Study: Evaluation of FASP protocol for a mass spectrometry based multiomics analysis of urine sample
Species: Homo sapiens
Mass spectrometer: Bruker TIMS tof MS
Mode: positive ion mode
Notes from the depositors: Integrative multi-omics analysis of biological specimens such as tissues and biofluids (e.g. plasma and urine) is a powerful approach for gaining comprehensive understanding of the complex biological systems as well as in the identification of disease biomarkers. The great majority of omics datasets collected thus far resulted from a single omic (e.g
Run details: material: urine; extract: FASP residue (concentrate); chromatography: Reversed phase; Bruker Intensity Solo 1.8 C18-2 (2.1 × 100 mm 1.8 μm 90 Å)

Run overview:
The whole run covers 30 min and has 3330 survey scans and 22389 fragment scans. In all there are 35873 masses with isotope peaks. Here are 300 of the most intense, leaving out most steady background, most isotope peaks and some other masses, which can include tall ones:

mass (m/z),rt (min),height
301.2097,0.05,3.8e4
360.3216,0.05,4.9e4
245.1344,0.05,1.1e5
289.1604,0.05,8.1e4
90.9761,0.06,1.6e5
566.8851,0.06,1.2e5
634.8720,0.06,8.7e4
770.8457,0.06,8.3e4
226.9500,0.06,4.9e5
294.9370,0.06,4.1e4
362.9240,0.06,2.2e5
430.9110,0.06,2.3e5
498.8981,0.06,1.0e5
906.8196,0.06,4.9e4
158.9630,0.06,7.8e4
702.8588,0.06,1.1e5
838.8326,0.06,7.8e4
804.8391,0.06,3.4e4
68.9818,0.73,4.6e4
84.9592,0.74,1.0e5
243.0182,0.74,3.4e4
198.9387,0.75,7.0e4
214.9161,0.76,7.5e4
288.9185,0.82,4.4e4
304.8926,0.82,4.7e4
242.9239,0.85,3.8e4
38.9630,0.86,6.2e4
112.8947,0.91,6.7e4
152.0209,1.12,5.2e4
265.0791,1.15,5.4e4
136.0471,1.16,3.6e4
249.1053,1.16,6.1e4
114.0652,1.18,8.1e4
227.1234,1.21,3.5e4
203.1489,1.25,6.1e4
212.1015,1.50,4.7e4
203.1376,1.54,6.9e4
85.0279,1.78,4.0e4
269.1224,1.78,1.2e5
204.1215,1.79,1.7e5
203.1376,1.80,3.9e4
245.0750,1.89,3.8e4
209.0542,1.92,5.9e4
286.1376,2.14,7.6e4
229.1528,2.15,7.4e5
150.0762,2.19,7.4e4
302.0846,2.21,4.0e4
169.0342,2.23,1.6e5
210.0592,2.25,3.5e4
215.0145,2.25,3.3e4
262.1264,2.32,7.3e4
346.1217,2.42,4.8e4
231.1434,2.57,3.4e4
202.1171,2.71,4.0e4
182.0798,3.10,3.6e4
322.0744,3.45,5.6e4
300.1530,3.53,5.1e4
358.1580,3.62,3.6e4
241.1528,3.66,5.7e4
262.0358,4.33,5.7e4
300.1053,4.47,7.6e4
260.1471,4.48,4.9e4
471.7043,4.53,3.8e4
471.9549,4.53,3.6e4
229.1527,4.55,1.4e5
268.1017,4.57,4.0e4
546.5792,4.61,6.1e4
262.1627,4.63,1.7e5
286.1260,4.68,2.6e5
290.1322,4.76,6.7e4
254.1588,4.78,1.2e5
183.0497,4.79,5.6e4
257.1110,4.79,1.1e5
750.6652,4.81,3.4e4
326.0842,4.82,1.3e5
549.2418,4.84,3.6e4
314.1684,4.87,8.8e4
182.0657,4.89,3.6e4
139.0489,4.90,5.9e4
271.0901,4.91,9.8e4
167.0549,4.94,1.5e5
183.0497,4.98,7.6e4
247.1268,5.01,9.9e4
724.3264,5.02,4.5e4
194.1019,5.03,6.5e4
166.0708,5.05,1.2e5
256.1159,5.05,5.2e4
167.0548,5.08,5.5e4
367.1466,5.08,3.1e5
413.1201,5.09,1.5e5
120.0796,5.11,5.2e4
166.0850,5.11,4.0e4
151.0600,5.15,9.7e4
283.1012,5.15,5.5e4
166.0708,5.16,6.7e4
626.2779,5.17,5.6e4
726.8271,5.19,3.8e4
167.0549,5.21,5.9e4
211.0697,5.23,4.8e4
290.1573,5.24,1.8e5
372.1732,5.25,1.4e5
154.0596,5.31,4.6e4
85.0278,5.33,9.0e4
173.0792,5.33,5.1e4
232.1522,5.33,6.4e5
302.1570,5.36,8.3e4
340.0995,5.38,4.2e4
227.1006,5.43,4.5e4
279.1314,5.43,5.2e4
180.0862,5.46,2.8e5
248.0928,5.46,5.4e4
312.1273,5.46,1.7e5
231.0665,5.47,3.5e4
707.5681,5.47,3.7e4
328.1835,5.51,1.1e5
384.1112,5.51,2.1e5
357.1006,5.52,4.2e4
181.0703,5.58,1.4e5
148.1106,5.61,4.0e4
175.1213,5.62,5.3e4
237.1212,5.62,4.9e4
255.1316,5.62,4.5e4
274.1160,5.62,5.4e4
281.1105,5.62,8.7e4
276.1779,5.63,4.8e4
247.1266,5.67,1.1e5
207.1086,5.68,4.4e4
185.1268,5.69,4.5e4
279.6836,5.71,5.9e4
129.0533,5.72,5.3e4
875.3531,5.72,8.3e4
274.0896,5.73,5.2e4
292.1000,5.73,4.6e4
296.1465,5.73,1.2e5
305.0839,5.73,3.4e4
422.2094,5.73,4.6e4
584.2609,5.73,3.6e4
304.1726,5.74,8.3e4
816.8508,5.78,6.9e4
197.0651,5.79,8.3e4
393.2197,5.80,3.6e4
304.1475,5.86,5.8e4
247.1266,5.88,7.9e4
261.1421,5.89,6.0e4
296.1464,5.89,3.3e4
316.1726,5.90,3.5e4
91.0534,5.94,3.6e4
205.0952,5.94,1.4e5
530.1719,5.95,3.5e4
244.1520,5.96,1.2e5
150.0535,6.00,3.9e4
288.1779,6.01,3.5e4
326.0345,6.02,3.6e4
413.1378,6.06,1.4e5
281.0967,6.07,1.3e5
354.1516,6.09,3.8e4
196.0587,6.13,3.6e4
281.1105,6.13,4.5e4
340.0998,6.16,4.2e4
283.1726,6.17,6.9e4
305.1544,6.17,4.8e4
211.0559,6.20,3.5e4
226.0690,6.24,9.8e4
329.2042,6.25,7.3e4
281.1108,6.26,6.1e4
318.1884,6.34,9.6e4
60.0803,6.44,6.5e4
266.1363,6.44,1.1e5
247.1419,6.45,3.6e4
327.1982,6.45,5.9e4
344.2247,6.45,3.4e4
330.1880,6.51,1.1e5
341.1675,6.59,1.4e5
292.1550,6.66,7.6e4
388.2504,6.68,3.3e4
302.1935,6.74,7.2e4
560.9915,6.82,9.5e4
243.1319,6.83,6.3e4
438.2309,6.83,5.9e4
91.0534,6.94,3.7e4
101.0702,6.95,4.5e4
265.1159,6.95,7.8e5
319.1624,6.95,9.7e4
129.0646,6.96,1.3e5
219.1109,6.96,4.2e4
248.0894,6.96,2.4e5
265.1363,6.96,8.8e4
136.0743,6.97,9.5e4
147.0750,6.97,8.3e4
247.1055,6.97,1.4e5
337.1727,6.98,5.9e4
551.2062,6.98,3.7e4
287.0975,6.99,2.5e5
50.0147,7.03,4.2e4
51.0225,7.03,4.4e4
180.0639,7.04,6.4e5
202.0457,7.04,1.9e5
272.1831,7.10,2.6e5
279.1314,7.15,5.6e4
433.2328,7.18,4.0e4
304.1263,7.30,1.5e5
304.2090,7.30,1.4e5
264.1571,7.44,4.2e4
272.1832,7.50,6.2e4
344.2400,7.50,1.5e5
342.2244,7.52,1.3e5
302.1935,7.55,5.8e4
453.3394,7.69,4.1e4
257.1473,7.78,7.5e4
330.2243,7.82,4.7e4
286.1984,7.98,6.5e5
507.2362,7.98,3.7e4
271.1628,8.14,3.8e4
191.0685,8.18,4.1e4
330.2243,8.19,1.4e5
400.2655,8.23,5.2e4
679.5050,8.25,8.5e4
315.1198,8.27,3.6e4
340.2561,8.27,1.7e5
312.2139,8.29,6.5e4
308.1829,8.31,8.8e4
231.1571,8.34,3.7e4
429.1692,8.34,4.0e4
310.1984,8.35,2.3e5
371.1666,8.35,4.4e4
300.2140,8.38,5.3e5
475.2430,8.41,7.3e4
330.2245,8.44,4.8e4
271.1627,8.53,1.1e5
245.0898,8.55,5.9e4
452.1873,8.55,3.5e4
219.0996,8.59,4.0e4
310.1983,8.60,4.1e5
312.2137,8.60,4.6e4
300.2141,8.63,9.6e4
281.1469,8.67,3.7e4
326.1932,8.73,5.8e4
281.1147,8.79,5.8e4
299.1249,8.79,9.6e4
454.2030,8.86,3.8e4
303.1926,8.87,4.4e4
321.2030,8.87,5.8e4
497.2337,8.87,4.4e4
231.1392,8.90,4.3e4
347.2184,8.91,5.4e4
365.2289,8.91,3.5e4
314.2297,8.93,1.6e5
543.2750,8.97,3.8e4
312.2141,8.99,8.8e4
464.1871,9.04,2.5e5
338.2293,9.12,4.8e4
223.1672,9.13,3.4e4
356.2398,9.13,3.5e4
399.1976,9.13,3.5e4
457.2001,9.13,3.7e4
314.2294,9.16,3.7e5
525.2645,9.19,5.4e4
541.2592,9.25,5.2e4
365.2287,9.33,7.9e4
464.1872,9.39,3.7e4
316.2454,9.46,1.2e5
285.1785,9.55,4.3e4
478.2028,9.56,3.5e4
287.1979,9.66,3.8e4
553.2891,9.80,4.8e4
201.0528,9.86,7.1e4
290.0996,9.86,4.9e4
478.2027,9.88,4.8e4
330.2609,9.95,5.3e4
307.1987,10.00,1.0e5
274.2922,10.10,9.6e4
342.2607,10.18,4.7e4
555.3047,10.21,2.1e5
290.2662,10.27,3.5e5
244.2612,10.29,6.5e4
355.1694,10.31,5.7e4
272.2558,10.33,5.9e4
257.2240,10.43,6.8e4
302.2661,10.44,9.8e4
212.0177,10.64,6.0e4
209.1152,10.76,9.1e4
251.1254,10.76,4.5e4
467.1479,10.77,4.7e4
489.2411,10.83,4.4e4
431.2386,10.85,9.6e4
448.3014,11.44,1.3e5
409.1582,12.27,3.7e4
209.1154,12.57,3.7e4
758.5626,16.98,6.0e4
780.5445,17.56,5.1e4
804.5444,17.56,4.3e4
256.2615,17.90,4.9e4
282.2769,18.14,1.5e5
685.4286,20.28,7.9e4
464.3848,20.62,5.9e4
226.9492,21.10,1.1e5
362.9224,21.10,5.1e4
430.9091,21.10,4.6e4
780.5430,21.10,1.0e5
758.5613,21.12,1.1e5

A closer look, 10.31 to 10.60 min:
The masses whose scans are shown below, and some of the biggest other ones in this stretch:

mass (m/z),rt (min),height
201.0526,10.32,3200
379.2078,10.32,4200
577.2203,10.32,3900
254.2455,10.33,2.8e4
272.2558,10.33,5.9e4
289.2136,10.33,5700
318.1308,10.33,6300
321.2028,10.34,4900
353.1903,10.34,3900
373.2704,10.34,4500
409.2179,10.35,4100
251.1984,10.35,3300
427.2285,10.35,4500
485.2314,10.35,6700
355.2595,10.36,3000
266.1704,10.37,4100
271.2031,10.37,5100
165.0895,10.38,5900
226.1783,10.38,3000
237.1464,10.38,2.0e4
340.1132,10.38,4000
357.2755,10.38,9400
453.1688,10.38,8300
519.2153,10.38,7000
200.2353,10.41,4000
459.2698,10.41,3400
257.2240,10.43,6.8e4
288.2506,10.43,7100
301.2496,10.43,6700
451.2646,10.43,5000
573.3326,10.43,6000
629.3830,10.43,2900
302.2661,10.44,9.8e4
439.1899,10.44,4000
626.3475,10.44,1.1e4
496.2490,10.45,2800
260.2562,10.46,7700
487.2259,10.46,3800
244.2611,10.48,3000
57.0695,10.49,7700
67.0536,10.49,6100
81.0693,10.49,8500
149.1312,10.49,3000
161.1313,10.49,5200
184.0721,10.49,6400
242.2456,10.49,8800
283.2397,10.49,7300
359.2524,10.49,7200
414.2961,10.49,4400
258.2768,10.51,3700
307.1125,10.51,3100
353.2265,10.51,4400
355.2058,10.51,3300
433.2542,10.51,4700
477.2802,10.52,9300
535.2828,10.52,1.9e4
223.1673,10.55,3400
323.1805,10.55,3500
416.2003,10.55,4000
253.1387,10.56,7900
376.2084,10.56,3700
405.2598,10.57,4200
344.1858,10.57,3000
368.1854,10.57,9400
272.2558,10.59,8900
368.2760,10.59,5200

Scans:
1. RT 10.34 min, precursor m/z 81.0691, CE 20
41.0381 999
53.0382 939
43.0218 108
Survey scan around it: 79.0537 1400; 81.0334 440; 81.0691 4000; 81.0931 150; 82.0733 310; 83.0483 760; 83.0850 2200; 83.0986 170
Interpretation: Ion formula C6H9+; adduct and structure open.
Fragment ions: 53.0382: C4H5+ (C2H4 lost); 41.0381: C3H5+ (C3H4 lost)

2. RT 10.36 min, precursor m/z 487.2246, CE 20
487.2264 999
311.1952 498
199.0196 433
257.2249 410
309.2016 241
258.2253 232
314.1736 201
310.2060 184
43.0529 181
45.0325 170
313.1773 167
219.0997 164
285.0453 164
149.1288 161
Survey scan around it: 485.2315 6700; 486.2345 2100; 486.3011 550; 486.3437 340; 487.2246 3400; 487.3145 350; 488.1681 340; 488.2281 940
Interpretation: Best ion formula, uncertain: C25H36NaO8+. This scan alone may not settle the call.
Fragment ions: 487.2264: precursor; 313.1773: C20H25O3+ (C5H11NaO5 lost); 311.1952: C19H28NaO2+ (C6H8O6 lost); 309.2016: C16H30NaO4+ (C9H6O4 lost); 257.2249: C19H29+; 219.0997: C13H15O3+; 199.0196: C6H8NaO6+; 45.0325: C2H5O+

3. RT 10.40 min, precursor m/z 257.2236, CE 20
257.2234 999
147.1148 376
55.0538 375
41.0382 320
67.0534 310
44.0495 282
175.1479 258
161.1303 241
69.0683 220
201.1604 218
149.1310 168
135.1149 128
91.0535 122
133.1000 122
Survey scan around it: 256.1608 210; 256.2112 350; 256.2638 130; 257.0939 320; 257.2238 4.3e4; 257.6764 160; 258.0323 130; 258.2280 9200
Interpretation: Best ion formula, uncertain: C19H29+.
Fragment ions: 257.2234: precursor; 161.1303: C12H17+ (C7H12 lost); 149.1310: C11H17+ (C8H12 lost); 147.1148: C11H15+ (C8H14 lost); 135.1149: C10H15+ (C9H14 lost); 133.1000: C10H13+ (C9H16 lost); 91.0535: C7H7+ (C12H22 lost); 67.0534: C5H7+ (C14H22 lost); 55.0538: C4H7+; 41.0382: C3H5+

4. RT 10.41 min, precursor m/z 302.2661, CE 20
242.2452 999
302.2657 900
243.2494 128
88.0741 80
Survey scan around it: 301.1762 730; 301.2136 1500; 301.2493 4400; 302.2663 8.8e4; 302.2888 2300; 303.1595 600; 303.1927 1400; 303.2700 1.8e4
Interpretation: [M+H]+ of C17H35NO3; a weak lead is 3-[dodecyl(2-hydroxyethyl)amino]propanoic acid, CCCCCCCCCCCCN(CCO)CCC(=O)O or something close to it.
Fragment ions: 302.2657: precursor; 242.2452: C15H32NO+ (C2H4O2 lost); 88.0741: C4H10NO+

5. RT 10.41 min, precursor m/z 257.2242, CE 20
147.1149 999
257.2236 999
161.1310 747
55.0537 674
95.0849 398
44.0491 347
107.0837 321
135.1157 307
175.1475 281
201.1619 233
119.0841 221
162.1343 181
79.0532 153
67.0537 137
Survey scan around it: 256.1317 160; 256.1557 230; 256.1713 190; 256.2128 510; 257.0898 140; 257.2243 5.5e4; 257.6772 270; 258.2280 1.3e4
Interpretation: Best ion formula, uncertain: C19H29+.
Fragment ions: 257.2236: precursor; 201.1619: C15H21+ (C4H8 lost); 175.1475: C13H19+ (C6H10 lost); 161.1310: C12H17+ (C7H12 lost); 147.1149: C11H15+ (C8H14 lost); 135.1157: C10H15+ (C9H14 lost); 119.0841: C9H11+ (C10H18 lost); 95.0849: C7H11+ (C12H18 lost); 79.0532: C6H7+ (C13H22 lost); 67.0537: C5H7+ (C14H22 lost); 55.0537: C4H7+

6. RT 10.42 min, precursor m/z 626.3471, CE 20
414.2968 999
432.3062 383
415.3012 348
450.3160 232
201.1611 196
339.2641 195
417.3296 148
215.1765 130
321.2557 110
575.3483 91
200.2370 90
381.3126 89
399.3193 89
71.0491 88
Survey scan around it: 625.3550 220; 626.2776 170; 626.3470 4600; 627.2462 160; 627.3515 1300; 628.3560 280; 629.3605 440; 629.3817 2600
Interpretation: C32H52NO11+; most likely C32H51NO11 as [M+H]+. No structure assigned. Class: Steroids and steroid derivatives.
Fragment ions: 414.2968: C26H40NO3+; 381.3126: C27H41O+; 321.2557: C24H33+; 71.0491: C4H7O+
Possible structures for C32H51NO11 [M+H]+ (probability): Glycochenodeoxycholic acid 3-glucuronide, CC(CCC(=O)NCC(=O)O)C1CCC2C3C(O)CC4CC(OC5OC(C(=O)O)C(O)C(O)C5O)CCC4(C)C3CCC12C, p=29%; CC(CCC(=O)NCC(=O)O)C1CCC2C3CCC4CC(OC5OC(C(=O)O)C(O)C(O)C5O)CCC4(C)C3CC(O)C12C (in silico), p=6%; something else, p=65%

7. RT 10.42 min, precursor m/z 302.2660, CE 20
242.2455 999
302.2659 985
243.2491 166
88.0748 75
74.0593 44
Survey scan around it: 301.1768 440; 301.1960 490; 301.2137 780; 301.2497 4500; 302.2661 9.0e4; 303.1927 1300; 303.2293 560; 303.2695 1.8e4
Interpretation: [M+H]+ of C17H35NO3; a weak lead is 3-[dodecyl(2-hydroxyethyl)amino]propanoic acid, CCCCCCCCCCCCN(CCO)CCC(=O)O or something close to it.
Fragment ions: 302.2659: precursor; 242.2455: C15H32NO+ (C2H4O2 lost); 88.0748: C4H10NO+; 74.0593: C3H8NO+

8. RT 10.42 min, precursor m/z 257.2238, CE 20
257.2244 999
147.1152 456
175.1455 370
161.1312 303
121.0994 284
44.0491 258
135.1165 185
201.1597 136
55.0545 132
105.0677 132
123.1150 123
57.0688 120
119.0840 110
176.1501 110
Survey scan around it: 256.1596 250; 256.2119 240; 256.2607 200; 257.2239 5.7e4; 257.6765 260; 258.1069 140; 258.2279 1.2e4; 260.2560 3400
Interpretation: Ion formula C19H29+; adduct and structure open. This scan alone may not settle the call.
Fragment ions: 257.2244: precursor; 161.1312: C12H17+ (C7H12 lost); 147.1152: C11H15+ (C8H14 lost); 135.1165: C10H15+ (C9H14 lost); 123.1150: C9H15+ (C10H14 lost); 121.0994: C9H13+ (C10H16 lost); 119.0840: C9H11+ (C10H18 lost); 57.0688: C4H9+; 55.0545: C4H7+

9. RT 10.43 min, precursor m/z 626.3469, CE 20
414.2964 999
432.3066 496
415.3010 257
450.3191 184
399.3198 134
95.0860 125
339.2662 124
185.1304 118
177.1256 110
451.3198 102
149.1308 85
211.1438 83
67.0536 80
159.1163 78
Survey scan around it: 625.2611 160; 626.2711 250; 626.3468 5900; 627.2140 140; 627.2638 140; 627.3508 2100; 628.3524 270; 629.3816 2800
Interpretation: C32H52NO11+; most likely C32H51NO11 as [M+H]+. No structure assigned.
Fragment ions: 450.3191: C26H44NO5+ (C6H8O6 lost); 432.3066: C26H42NO4+ (C6H10O7 lost); 414.2964: C26H40NO3+; 339.2662: C24H35O+; 185.1304: C14H17+; 177.1256: C12H17O+; 159.1163: C12H15+; 149.1308: C11H17+; 67.0536: C5H7+
Possible structures for C32H51NO11 [M+H]+ (probability): Glycochenodeoxycholic acid 3-glucuronide, CC(CCC(=O)NCC(=O)O)C1CCC2C3C(O)CC4CC(OC5OC(C(=O)O)C(O)C(O)C5O)CCC4(C)C3CCC12C, p=14%; CC(CCC(=O)NCC(=O)O)C1CCC2C3CCC4CC(OC5OC(C(=O)O)C(O)C(O)C5O)CCC4(C)C3CC(O)C12C (in silico), p=8%; something else, p=78%

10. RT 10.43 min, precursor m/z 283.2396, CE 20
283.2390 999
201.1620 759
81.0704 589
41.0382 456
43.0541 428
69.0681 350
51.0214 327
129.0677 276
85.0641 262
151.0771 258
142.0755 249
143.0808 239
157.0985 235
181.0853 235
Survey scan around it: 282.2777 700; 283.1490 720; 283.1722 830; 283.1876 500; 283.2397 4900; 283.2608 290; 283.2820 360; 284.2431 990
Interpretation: Best ion formula, uncertain: C21H31+. Another ion of the same compound would help confirm this. Much of the strong signal is not assigned to this ion.

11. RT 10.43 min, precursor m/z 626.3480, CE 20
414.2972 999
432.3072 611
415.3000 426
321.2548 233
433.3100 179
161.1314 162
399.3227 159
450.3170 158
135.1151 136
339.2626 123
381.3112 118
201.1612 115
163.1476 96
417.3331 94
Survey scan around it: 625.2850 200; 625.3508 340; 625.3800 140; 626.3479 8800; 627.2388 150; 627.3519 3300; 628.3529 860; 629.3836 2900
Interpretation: C32H52NO11+; most likely C32H51NO11 as [M+H]+. No structure assigned. Class: Steroids and steroid derivatives.
Fragment ions: 450.3170: C26H44NO5+ (C6H8O6 lost); 432.3072: C26H42NO4+ (C6H10O7 lost); 417.3331: C27H45O3+; 414.2972: C26H40NO3+; 399.3227: C27H43O2+; 381.3112: C27H41O+; 321.2548: C24H33+; 163.1476: C12H19+; 161.1314: C12H17+; 135.1151: C10H15+
Possible structures for C32H51NO11 [M+H]+ (probability): Glycochenodeoxycholic acid 3-glucuronide, CC(CCC(=O)NCC(=O)O)C1CCC2C3C(O)CC4CC(OC5OC(C(=O)O)C(O)C(O)C5O)CCC4(C)C3CCC12C, p=14%; CC(CCC(=O)NCC(=O)O)C1CCC2C3CCC4CC(OC5OC(C(=O)O)C(O)C(O)C5O)CCC4(C)C3CC(O)C12C (in silico), p=8%; something else, p=78%

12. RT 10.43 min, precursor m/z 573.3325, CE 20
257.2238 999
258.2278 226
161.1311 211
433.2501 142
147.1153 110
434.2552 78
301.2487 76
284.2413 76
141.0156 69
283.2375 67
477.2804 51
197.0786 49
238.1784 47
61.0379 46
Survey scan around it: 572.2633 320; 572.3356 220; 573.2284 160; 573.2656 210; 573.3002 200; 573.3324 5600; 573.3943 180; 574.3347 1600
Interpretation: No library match. Formula: undetermined. Fragments with one fitting formula: 161.1311 C12H17+, 147.1153 C11H15+.

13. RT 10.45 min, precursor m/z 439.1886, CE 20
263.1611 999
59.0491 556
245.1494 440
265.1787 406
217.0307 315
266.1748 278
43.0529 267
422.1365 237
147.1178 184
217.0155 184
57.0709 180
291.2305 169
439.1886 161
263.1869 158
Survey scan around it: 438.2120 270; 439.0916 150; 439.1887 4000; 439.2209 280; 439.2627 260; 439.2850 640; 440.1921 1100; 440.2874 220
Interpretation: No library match. Formula: undetermined. Fragments with one fitting formula: 59.0491 C3H7O+.

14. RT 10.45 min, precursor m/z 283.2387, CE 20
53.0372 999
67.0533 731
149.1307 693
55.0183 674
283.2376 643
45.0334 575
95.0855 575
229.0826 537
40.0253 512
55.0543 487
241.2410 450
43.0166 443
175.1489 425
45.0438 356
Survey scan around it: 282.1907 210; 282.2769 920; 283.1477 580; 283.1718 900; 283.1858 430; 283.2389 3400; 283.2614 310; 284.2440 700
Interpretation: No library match. Formula: undetermined. Fragments with one fitting formula: 67.0533 C5H7+, 55.0543 C4H7+, 45.0334 C2H5O+.

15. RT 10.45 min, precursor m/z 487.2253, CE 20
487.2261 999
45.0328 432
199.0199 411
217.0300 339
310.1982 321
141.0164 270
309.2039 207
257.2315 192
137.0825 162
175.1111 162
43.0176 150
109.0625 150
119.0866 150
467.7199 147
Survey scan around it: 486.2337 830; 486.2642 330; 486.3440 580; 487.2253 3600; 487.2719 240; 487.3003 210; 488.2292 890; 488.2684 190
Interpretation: Best ion formula, uncertain: C25H36NaO8+.

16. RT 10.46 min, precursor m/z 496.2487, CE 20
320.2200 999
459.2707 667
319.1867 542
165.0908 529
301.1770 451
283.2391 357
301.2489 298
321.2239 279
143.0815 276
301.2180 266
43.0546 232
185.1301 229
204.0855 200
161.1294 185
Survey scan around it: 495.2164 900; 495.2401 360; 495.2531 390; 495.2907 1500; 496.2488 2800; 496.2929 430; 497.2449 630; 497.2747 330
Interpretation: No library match. Formula: undetermined. Neutral losses: C6H8O6 to 320.2200.

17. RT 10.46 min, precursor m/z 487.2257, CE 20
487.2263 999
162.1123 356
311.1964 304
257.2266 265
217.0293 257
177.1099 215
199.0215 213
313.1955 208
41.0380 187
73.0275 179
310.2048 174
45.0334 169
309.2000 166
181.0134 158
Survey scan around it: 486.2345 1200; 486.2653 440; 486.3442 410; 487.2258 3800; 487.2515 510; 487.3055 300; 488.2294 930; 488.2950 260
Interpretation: Best ion formula, uncertain: C25H36NaO8+.

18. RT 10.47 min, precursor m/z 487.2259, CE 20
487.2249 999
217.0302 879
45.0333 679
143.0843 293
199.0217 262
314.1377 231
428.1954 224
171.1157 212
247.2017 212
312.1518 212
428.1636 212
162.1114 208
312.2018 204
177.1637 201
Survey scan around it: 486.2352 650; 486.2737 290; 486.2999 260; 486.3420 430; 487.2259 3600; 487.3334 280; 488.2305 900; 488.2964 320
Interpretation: Best ion formula, uncertain: C25H36NaO8+.

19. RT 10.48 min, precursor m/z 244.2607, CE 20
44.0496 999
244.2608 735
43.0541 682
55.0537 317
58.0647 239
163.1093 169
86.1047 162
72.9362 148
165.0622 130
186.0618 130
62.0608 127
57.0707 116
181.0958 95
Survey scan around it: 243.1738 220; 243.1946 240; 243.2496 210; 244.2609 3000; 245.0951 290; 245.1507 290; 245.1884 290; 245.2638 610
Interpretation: Best ion formula, uncertain: C15H34NO+.
Fragment ions: 244.2608: precursor; 58.0647: C3H8N+ (C12H26O lost); 55.0537: C4H7+; 44.0496: C2H6N+; 43.0541: C3H7+
Possible structures for C15H33NO [M+H]+ (probability): laurixamine, CCCCCCCCCCCCOCCCN, p=17%; something else, p=83%

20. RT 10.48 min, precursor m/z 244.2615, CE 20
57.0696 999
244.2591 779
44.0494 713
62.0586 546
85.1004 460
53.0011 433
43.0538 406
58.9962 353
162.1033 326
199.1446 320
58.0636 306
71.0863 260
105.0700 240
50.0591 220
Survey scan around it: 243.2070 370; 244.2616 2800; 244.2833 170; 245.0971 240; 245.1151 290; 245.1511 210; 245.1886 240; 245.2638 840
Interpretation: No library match. Formula: undetermined. Fragments with one fitting formula: 85.1004 C6H13+, 57.0696 C4H9+, 44.0494 C2H6N+, 43.0538 C3H7+.

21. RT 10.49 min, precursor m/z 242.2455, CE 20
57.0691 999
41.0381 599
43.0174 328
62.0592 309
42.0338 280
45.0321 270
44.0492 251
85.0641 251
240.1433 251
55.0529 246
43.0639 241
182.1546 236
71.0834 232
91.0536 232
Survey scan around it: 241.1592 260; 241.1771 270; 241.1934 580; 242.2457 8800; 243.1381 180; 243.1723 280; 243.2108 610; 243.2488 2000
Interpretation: Ion formula C15H32NO+; adduct and structure open.
Fragment ions: 85.0641: C5H9O+ (C10H23N lost); 62.0592: C2H8NO+ (C13H24 lost); 57.0691: C4H9+ (C11H23NO lost); 55.0529: C4H7+ (C11H25NO lost); 44.0492: C2H6N+ (C13H26O lost); 43.0174: C2H3O+ (C13H29N lost); 42.0338: C2H4N+; 41.0381: C3H5+
Possible structures for C15H31NO [M+H]+ (probability): N-tridecylacetamide, CCCCCCCCCCCCCNC(C)=O, p=11%; something else, p=89%

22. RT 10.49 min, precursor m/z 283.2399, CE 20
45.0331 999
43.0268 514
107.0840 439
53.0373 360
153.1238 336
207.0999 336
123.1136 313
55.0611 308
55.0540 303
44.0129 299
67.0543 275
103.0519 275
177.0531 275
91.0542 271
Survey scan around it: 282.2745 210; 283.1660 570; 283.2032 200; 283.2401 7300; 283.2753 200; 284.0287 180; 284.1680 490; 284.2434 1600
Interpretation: Best ion formula, uncertain: C21H31+. Another ion of the same compound would help confirm this. Much of the strong signal is not assigned to this ion.

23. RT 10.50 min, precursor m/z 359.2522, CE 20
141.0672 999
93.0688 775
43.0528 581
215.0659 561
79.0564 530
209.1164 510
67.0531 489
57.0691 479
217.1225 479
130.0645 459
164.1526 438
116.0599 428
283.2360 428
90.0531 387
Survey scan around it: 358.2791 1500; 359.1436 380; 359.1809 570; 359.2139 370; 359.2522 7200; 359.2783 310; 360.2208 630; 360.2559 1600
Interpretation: Best ion formula, uncertain: C21H36NaO3+.

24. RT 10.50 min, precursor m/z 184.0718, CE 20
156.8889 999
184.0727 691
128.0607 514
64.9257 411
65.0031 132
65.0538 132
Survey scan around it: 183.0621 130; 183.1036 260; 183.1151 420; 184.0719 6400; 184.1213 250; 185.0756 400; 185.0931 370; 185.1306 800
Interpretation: Ion formula C5H15NO4P+; adduct and structure open. Possibly formed in the source. Much of the strong signal is not assigned to this ion.

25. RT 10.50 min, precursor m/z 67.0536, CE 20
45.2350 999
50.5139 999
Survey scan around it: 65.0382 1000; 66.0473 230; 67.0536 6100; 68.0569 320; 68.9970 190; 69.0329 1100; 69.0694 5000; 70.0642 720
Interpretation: Best ion formula, uncertain: C5H7+. Possibly formed in the source. Much of the strong signal is not assigned to this ion.

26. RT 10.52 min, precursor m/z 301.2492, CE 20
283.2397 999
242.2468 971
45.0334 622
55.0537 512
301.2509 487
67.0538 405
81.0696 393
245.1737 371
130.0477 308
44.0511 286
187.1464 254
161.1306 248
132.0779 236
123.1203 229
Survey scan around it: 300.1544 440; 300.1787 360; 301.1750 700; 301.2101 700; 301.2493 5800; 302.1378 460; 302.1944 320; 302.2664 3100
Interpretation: Best ion formula, uncertain: C21H33O+.

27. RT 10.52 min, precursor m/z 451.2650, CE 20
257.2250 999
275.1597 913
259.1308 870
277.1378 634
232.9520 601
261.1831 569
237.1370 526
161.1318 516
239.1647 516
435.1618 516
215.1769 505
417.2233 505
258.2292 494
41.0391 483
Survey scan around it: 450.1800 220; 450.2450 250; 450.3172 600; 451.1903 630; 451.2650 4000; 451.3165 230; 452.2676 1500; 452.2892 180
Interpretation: Best ion formula, uncertain: C25H39O7+.

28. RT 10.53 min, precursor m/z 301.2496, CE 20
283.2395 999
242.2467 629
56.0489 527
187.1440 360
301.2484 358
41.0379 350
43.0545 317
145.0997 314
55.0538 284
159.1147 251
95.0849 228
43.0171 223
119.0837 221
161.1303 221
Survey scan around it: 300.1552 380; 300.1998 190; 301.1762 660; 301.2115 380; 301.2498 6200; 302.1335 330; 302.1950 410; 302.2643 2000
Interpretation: Ion formula C21H33O+; adduct and structure open.
Fragment ions: 301.2484: precursor; 283.2395: C21H31+ (H2O lost); 159.1147: C12H15+ (C9H18O lost); 145.0997: C11H13+ (C10H20O lost); 119.0837: C9H11+ (C12H22O lost); 95.0849: C7H11+; 55.0538: C4H7+; 43.0545: C3H7+; 43.0171: C2H3O+; 41.0379: C3H5+
Possible structures (probability): Allylestrenol, C=CCC1(O)CCC2C3CCC4=CCCCC4C3CCC21C as [M+H]+, p=9%; C=C1CC2C3CCC4=CCCCC4C3CCC2(C)C1(O)CC as [M+H]+, p=5%; 3alpha-hydroxy-5alpha-pregnan-20-one, CC(=O)C1CCC2C3CCC4CC(O)CCC4(C)C3CCC12C as [M+H-H2O]+, p=5%; something else, p=81%

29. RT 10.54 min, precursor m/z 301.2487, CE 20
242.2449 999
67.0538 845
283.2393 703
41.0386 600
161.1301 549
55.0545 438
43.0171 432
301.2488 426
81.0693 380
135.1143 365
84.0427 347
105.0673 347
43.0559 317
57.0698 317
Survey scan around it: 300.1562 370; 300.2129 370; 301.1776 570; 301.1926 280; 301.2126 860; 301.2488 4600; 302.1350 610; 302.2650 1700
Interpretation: Ion formula C21H33O+; adduct and structure open. This scan alone may not settle the call.

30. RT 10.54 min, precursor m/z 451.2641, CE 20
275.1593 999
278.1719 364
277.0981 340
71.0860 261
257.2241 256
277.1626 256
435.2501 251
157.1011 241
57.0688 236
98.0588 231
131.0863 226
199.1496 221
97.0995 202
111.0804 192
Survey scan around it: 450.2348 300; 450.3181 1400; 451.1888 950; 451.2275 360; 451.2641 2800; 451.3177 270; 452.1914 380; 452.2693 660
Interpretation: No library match. Formula: undetermined. Fragments with one fitting formula: 98.0588 C5H8NO+.

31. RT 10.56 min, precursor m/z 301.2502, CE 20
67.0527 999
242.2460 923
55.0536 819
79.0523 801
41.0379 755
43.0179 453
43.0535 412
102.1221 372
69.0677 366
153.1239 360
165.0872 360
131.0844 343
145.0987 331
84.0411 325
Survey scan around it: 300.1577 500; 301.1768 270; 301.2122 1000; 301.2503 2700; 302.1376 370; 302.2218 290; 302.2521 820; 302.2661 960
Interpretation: Ion formula C21H33O+; adduct and structure open. This scan alone may not settle the call. Much of the strong signal is not assigned to this ion.

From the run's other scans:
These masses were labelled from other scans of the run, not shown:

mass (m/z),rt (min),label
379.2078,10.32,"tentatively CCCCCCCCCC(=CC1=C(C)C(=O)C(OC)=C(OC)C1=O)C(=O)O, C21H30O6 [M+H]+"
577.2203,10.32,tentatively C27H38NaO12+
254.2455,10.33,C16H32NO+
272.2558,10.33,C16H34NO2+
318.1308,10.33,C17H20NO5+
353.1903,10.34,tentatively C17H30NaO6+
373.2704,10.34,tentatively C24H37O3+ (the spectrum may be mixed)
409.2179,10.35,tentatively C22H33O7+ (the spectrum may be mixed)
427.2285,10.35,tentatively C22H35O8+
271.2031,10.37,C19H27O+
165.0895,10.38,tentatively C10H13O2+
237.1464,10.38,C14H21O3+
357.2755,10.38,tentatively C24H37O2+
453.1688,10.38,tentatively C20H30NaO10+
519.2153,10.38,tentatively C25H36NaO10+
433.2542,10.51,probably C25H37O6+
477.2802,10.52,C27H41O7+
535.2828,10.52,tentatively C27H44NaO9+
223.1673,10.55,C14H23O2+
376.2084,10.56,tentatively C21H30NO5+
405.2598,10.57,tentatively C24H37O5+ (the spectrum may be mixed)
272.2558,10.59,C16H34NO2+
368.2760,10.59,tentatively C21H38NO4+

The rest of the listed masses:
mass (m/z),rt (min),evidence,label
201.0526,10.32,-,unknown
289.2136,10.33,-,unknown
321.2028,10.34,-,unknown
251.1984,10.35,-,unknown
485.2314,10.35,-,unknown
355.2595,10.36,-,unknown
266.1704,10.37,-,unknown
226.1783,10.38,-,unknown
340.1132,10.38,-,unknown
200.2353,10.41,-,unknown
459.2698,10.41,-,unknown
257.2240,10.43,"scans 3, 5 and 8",tentatively C19H29+
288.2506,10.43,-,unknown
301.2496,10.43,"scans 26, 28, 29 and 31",tentatively C21H33O+
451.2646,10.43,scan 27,tentatively C25H39O7+
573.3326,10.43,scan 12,unknown
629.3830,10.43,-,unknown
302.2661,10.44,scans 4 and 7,"tentatively 3-[dodecyl(2-hydroxyethyl)amino]propanoic acid or an isomer, C17H35NO3 [M+H]+, usually a lab contaminant"
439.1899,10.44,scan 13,unknown
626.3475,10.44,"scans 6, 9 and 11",probably C32H51NO11 [M+H]+
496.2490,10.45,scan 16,unknown
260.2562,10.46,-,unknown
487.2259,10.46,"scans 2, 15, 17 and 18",tentatively C25H36NaO8+
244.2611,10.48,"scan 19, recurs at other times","tentatively C15H34NO+ (perhaps background, or a peak's tail)"
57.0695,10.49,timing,probably an in-source fragment of the molecule that gives 242.2456 (C15H32NO+)
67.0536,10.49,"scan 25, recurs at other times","tentatively C5H7+ (the spectrum may be mixed) (perhaps background, or a peak's tail)"
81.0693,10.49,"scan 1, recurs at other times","C6H9+ (perhaps background, or a peak's tail)"
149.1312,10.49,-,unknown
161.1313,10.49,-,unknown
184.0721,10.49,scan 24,probably C5H15NO4P+ (the spectrum may be mixed)
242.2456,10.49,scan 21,C15H32NO+
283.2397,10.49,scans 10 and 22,tentatively C21H31+ (the spectrum may be mixed)
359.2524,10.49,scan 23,tentatively C21H36NaO3+
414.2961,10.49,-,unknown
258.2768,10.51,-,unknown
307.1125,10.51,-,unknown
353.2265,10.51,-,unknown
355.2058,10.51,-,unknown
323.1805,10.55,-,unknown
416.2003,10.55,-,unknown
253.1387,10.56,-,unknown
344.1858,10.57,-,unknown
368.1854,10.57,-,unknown